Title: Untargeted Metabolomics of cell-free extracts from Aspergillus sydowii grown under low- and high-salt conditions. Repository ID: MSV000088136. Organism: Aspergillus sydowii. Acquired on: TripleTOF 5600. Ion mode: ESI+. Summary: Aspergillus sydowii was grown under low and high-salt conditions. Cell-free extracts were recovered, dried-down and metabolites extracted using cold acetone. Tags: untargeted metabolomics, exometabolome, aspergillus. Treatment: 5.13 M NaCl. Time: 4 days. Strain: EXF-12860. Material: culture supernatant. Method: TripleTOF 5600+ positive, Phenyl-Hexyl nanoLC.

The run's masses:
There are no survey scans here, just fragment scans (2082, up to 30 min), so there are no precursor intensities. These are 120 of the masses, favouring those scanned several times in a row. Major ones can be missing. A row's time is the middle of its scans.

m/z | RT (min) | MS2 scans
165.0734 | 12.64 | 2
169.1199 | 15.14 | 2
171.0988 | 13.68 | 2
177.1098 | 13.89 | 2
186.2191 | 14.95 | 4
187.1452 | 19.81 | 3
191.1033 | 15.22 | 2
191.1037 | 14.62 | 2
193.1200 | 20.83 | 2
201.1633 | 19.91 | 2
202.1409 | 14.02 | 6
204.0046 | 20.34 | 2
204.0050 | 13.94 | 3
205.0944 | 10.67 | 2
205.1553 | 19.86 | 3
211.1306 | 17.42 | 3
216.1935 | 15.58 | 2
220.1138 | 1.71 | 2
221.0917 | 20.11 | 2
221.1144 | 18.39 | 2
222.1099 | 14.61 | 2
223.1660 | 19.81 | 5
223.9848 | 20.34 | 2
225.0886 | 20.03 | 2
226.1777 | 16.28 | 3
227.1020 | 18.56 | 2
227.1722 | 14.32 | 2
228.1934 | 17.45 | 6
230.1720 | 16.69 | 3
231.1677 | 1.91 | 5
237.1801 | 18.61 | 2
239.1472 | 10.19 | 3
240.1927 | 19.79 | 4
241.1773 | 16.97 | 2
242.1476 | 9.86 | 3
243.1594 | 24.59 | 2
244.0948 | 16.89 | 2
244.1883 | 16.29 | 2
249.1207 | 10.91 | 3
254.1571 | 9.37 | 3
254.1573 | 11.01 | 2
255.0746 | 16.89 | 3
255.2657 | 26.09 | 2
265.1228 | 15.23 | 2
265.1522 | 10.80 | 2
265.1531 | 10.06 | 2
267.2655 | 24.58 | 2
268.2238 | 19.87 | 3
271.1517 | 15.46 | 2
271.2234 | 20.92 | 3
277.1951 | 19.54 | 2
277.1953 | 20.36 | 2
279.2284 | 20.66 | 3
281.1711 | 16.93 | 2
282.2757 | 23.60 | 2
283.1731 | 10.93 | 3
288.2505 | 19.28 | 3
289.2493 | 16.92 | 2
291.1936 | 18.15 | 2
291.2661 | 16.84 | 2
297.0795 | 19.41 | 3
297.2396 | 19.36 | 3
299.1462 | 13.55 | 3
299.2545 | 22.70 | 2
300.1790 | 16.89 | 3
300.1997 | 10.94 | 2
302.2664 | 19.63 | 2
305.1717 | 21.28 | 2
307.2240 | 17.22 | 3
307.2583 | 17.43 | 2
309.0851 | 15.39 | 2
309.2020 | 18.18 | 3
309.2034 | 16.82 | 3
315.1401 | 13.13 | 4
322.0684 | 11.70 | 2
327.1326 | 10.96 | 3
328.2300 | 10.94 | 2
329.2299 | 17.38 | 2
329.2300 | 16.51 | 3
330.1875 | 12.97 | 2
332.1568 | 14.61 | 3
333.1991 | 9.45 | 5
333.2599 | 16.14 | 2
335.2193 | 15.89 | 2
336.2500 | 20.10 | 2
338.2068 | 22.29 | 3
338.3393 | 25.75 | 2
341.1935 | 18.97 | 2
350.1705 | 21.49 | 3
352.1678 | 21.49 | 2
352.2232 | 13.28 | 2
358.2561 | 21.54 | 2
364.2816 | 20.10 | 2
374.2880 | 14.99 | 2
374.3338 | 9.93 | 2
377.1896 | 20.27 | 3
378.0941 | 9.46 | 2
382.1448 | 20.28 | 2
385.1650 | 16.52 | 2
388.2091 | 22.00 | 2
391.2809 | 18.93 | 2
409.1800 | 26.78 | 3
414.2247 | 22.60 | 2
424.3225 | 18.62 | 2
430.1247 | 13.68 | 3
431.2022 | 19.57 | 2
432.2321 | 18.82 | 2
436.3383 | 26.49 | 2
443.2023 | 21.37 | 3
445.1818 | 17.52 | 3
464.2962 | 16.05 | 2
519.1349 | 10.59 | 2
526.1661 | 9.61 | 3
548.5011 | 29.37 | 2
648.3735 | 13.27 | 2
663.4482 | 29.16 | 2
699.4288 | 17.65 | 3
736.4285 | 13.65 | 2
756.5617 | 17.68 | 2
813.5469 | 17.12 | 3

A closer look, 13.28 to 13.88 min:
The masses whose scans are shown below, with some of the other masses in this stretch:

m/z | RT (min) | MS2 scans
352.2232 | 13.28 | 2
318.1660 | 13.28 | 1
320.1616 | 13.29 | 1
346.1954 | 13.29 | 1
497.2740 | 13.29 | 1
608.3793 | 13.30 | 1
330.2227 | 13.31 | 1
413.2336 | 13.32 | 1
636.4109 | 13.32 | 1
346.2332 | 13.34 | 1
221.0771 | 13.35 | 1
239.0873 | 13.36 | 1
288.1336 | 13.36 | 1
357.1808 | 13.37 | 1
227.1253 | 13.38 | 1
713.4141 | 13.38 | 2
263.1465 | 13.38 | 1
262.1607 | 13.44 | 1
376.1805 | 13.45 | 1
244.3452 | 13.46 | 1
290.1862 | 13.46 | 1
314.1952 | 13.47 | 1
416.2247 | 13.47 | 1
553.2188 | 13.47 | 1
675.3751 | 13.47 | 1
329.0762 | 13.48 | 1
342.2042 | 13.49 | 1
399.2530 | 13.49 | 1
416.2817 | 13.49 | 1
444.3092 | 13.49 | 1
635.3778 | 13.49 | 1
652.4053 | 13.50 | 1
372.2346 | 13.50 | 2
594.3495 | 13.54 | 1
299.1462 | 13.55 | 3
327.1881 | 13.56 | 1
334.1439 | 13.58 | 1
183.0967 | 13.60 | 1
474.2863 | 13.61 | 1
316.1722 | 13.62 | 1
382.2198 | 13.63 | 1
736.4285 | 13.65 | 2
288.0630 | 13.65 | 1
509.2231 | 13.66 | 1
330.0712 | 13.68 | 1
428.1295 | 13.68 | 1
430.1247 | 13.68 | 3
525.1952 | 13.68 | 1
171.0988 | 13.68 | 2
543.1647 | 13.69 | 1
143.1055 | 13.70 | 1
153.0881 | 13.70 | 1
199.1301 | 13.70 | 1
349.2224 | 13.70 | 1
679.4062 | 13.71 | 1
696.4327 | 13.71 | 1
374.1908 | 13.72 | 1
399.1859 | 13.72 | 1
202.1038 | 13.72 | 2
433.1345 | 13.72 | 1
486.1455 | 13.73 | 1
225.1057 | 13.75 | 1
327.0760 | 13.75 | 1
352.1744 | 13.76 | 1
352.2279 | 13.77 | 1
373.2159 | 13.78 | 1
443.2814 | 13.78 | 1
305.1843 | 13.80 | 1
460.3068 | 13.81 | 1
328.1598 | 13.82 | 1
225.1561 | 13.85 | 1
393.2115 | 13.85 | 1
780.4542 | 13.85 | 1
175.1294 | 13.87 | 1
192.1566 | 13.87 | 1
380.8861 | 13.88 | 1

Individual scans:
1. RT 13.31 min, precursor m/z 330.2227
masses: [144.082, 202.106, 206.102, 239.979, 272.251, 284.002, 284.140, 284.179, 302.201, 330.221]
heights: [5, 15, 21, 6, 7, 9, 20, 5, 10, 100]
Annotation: Fragments with one fitting formula: 144.082 C10H10N+.

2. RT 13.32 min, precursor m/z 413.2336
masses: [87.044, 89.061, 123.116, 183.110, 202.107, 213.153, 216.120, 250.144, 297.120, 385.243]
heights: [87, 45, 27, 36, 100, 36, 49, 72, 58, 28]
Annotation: Mass differences fit CO to 385.243. Fragments with one fitting formula: 123.116 C9H15+, 87.044 C4H7O2+.

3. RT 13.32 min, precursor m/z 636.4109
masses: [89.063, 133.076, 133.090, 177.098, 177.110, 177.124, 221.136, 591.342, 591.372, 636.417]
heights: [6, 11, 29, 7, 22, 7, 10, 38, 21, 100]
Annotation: Best ion formula, uncertain: C28H62NO14+. The call may need more than this one scan.

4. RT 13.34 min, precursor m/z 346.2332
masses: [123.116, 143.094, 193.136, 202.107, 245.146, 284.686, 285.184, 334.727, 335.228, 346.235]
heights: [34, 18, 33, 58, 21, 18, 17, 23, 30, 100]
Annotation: Fragments with one fitting formula: 123.116 C9H15+.

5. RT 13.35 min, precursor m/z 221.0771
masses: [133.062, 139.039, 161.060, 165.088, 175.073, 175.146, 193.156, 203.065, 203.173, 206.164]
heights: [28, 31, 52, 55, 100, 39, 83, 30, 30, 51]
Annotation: Mass differences fit CH2O2 to 175.073.

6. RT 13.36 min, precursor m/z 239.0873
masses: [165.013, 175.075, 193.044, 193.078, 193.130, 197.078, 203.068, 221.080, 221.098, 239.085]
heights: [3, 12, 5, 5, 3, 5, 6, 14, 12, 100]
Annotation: Mass differences fit 2 H2O to 203.068, C2H2O to 197.078.

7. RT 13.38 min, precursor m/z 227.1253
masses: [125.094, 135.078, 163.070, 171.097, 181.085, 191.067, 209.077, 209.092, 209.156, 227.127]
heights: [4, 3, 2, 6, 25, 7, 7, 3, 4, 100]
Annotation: Best ion formula, uncertain: C12H19O4+. The call may need more than this one scan.

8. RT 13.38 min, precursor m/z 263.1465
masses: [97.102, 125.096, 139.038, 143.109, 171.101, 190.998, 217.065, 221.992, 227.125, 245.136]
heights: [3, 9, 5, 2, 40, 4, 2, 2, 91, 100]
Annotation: Best ion formula, uncertain: C12H23O6+. The call may need more than this one scan.

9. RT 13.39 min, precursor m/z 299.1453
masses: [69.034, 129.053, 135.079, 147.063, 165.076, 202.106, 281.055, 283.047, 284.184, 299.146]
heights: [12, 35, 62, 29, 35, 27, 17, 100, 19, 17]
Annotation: Fragments with one fitting formula: 69.034 C4H5O+.

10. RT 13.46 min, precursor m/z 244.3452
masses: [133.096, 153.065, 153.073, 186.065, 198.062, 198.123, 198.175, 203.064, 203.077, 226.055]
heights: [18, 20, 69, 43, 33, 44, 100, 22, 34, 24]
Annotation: No annotation.

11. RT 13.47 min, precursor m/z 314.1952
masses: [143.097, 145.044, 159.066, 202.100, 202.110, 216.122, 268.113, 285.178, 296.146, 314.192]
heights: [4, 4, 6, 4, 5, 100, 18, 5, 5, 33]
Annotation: Candidate ion formulas, none certain: C16H28NO5+, score 0.78. The first would be C16H27NO5 as [M+H]+. If C16H28NO5+: assigned ions: 216.122 C10H18NO4+, 159.066 C7H11O4+.

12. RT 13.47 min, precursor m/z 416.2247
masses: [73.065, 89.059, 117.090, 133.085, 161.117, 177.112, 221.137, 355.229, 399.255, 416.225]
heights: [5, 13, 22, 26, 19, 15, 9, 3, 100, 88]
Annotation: Fragments with one fitting formula: 89.059 C4H9O2+, 73.065 C4H9O+.

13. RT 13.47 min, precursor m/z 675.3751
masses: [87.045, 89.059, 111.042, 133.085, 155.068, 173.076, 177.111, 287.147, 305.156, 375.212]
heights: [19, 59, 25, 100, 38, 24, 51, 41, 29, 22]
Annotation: Best ion formula, uncertain: C30H59O16+. This ion alone may not settle the call.

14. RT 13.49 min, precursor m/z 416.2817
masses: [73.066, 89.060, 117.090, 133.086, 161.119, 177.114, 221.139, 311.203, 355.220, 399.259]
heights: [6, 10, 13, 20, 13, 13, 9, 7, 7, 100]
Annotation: Mass differences fit NH3 to 399.259. Fragments with one fitting formula: 89.060 C4H9O2+.

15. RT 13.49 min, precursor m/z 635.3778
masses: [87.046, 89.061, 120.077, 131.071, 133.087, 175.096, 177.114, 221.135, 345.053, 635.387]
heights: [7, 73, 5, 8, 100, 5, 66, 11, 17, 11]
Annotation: The ion is C28H59O15+. This scan alone may not settle the call.

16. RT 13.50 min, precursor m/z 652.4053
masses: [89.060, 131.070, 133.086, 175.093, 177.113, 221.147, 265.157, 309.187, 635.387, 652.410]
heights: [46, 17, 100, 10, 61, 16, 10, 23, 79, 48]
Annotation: Likely HO-PEG14-OH, OCCOCCOCCOCCOCCOCCOCCOCCOCCOCCOCCOCCOCCOCCO (C28H58O15, [M+NH4]+). Class: Organooxygen compounds.
Possible structures for C28H58O15 [M+NH4]+ (probability): HO-PEG14-OH, OCCOCCOCCOCCOCCOCCOCCOCCOCCOCCOCCOCCOCCOCCO (0.84) | none of these (0.16)
Fragment ions: 89.060 = C4H9O2+ (*CCOCCO) | 131.070 = C6H11O3+ | 133.086 = C6H13O3+ (*CCOCCOCCO) | 265.157 = C19H21O+ | 635.387 = C28H59O15+ (NH3 lost) | 652.410 = C28H62NO15+ precursor

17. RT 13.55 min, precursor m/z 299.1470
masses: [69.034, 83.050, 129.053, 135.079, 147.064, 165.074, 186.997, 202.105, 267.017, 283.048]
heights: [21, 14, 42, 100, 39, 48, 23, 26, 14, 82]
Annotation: The ion is C15H23O6+. This scan alone may not settle the call.

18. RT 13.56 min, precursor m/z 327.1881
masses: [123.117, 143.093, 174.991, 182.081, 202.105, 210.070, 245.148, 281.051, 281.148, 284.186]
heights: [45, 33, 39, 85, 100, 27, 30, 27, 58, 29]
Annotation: Best ion formula, uncertain: C16H27N2O5+. The call may need more than this one scan.

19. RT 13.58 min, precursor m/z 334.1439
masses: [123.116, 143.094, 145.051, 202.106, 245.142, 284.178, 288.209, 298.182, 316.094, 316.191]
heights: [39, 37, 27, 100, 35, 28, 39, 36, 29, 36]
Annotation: Unknown.

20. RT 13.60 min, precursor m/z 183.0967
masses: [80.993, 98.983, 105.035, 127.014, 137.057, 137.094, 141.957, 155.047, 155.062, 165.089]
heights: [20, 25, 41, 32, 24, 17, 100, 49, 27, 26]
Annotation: Mass differences fit C2H6O to 137.057.

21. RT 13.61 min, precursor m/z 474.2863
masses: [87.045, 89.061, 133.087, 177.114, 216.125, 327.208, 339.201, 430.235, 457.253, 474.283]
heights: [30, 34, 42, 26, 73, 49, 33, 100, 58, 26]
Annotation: Fragments with one fitting formula: 87.045 C4H7O2+.

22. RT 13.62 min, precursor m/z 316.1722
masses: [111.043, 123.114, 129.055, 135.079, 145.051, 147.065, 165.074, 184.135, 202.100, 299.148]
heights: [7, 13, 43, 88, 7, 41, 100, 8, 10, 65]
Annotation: Ion C15H26NO6+, likely [M+NH4]+ of C15H22O6; structure open.
Fragment ions: 129.055 = C6H9O3+ (C9H17NO3 lost) | 135.079 = C9H11O+ (C6H15NO5 lost) | 147.065 = C6H11O4+ (C9H15NO2 lost) | 202.100 = C13H14O2+• | 299.148 = C15H23O6+ (NH3 lost)

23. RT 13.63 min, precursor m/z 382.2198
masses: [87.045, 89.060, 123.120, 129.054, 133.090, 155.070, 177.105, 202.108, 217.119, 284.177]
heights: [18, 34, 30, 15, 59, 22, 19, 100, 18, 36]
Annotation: Best ion formula, uncertain: C20H32NO6+. The call may need more than this one scan.
Fragment ions: 87.045 = C4H7O2+ | 89.060 = C4H9O2+ | 129.054 = C6H9O3+ | 155.070 = C8H11O3+ | 202.108 = C9H16NO4+ (C11H16O2 lost) | 284.177 = C19H24O2+•

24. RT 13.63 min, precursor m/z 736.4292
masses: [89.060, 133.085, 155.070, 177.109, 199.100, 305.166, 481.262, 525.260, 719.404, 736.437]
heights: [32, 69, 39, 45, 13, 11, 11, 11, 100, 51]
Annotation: Mass differences fit NH3 to 719.404. Fragments with one fitting formula: 89.060 C4H9O2+. Commonly read as 89.060 (polyethylene glycol unit), though other structures fit.

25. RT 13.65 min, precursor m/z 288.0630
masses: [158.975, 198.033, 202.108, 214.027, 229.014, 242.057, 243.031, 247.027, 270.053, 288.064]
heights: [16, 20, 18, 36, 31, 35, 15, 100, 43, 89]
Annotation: Candidate ion formulas, none certain: C18H10NO3+, score 0.78. The first would be C18H9NO3 as [M+H]+. Mass differences fit H2O to 270.053.

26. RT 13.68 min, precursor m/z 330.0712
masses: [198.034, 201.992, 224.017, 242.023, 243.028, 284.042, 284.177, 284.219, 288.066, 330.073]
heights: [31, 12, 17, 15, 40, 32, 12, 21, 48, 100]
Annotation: Unknown.

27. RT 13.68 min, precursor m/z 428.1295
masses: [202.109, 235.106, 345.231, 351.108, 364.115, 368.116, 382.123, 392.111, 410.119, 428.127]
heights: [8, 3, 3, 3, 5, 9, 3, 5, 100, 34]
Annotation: Mass differences fit H2O to 410.119.

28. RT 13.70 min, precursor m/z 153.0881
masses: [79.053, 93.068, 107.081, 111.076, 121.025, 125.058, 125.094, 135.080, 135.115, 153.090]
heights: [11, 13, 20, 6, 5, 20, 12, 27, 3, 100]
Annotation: Mass differences fit CO to 125.094, C2H4 to 125.058, C2H4O2 to 93.068.

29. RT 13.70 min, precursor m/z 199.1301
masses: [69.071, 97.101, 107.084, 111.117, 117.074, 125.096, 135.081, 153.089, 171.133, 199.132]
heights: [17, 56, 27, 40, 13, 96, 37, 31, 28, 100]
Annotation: The ion is C11H19O3+.
Fragment ions: 69.071 = C5H9+ (C6H10O3 lost) | 97.101 = C7H13+ (C4H6O3 lost) | 107.084 = C8H11+ (C3H8O3 lost) | 111.117 = C8H15+ (C3H4O3 lost) | 125.096 = C8H13O+ (C3H6O2 lost) | 135.081 = C9H11O+ | 199.132 = C11H19O3+ precursor

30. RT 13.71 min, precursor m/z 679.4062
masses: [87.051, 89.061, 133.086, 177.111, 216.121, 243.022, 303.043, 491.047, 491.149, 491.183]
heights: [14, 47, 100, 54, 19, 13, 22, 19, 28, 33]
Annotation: Likely HO-PEG15-OH, OCCOCCOCCOCCOCCOCCOCCOCCOCCOCCOCCOCCOCCOCCOCCO (C30H62O16, [M+H]+).
Possible structures for C30H62O16 [M+H]+ (probability): HO-PEG15-OH, OCCOCCOCCOCCOCCOCCOCCOCCOCCOCCOCCOCCOCCOCCOCCO (0.78) | none of these (0.22)
Fragment ions: 89.061 = C4H9O2+ (*CCOCCO) | 133.086 = C6H13O3+ (*CCOCCOCCO) | 177.111 = C8H17O4+ (*CCOCCOCCOCCO)

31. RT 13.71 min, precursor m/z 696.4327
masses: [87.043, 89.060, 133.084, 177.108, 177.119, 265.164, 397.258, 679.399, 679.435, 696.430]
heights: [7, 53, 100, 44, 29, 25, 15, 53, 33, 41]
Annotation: Appears at about the same time as scan 30, and the two masses fit one molecule, C30H62O16, as [M+H]+ there and [M+NH4]+ here. The ion is then C30H66NO16+.

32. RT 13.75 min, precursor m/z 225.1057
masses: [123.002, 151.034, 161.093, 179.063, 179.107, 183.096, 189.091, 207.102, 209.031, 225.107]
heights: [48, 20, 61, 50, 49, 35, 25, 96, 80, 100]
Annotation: Mass differences fit C2H2O to 183.096.

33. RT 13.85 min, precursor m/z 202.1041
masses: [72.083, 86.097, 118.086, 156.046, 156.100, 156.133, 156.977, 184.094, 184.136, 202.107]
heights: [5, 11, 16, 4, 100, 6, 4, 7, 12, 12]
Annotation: Mass differences fit CH2O2 to 156.100. Fragments with one fitting formula: 118.086 C5H12NO2+, 86.097 C5H12N+.

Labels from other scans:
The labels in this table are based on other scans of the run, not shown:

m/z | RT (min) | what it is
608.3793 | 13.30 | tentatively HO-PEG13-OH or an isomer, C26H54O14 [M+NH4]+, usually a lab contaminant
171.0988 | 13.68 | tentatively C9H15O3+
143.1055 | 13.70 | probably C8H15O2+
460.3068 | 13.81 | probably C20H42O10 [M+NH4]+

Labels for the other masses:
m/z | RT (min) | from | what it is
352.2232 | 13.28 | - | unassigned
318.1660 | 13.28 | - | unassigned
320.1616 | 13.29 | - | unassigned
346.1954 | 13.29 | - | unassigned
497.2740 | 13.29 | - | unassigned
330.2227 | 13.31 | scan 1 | unassigned
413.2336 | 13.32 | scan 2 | unassigned
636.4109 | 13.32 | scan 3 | tentatively C28H62NO14+, in a PEG-type series, so probably a contaminant
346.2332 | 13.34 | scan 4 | unassigned
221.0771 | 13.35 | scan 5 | unassigned
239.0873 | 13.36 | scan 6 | unassigned
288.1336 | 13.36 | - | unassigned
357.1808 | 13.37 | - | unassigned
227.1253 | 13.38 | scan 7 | tentatively C12H19O4+
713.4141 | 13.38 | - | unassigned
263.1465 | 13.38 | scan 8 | tentatively C12H23O6+
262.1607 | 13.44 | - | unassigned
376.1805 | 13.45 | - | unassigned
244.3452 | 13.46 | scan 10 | unassigned
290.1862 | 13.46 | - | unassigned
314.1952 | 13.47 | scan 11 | unassigned
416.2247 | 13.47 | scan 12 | unassigned
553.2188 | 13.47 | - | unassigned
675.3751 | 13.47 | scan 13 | tentatively C30H59O16+, in a PEG-type series, so probably a contaminant
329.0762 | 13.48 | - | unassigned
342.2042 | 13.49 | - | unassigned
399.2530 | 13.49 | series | probably a PEG-type polymer or detergent, in a series 44.026 Da apart in neutral mass
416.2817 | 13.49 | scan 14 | unassigned
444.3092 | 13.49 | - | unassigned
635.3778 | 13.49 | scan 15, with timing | probably [M+H]+ of the molecule that gives 652.4053 (likely HO-PEG14-OH), usually a lab contaminant
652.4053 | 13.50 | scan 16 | likely HO-PEG14-OH, C28H58O15 [M+NH4]+, usually a lab contaminant
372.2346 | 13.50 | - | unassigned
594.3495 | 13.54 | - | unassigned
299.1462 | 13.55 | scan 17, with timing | probably [M+H]+ of the molecule that gives 316.1722 (C15H22O6)
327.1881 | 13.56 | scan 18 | tentatively C16H27N2O5+
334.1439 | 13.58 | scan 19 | unassigned
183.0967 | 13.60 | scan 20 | unassigned
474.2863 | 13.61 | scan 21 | unassigned
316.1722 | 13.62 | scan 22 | probably C15H22O6 [M+NH4]+
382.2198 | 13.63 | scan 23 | tentatively C20H32NO6+
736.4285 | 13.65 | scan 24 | unassigned
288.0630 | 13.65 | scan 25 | unassigned
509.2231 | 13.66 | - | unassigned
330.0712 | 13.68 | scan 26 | unassigned
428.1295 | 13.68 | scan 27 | unassigned
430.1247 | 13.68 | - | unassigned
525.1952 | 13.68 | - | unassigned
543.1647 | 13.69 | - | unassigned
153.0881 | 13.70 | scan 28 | unassigned
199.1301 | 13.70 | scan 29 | C11H19O3+
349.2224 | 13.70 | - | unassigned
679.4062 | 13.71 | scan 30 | likely HO-PEG15-OH, C30H62O16 [M+H]+, usually a lab contaminant
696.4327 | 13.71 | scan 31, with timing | probably [M+NH4]+ of the molecule that gives 679.4062 (likely HO-PEG15-OH), usually a lab contaminant
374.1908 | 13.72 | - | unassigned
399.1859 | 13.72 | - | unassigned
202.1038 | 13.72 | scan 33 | unassigned
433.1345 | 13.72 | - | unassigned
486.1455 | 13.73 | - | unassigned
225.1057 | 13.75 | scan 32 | unassigned
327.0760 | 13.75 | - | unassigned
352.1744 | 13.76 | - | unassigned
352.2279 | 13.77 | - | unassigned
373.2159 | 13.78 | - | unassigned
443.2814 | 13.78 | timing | probably [M+H]+ of the molecule that gives 460.3068 (C20H42O10)
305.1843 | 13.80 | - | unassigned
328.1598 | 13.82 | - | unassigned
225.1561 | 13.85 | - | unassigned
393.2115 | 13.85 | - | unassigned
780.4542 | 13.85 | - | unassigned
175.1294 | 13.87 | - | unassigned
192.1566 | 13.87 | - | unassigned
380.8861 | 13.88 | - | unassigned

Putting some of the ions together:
- At 13.50 min, 2 masses probably come from one molecule, likely HO-PEG14-OH (C28H58O15), usually a lab contaminant: 652.4053 [M+NH4]+ and 635.3778 [M+H]+.
- At 13.62 min, 2 masses probably come from one molecule, C15H22O6: 316.1722 [M+NH4]+ and 299.1462 [M+H]+.
- At 13.71 min, 2 masses probably come from one molecule, likely HO-PEG15-OH (C30H62O16), usually a lab contaminant: 679.4062 [M+H]+ and 696.4327 [M+NH4]+.
- At 13.81 min, 2 masses probably come from one molecule, C20H42O10: 460.3068 [M+NH4]+ and 443.2814 [M+H]+.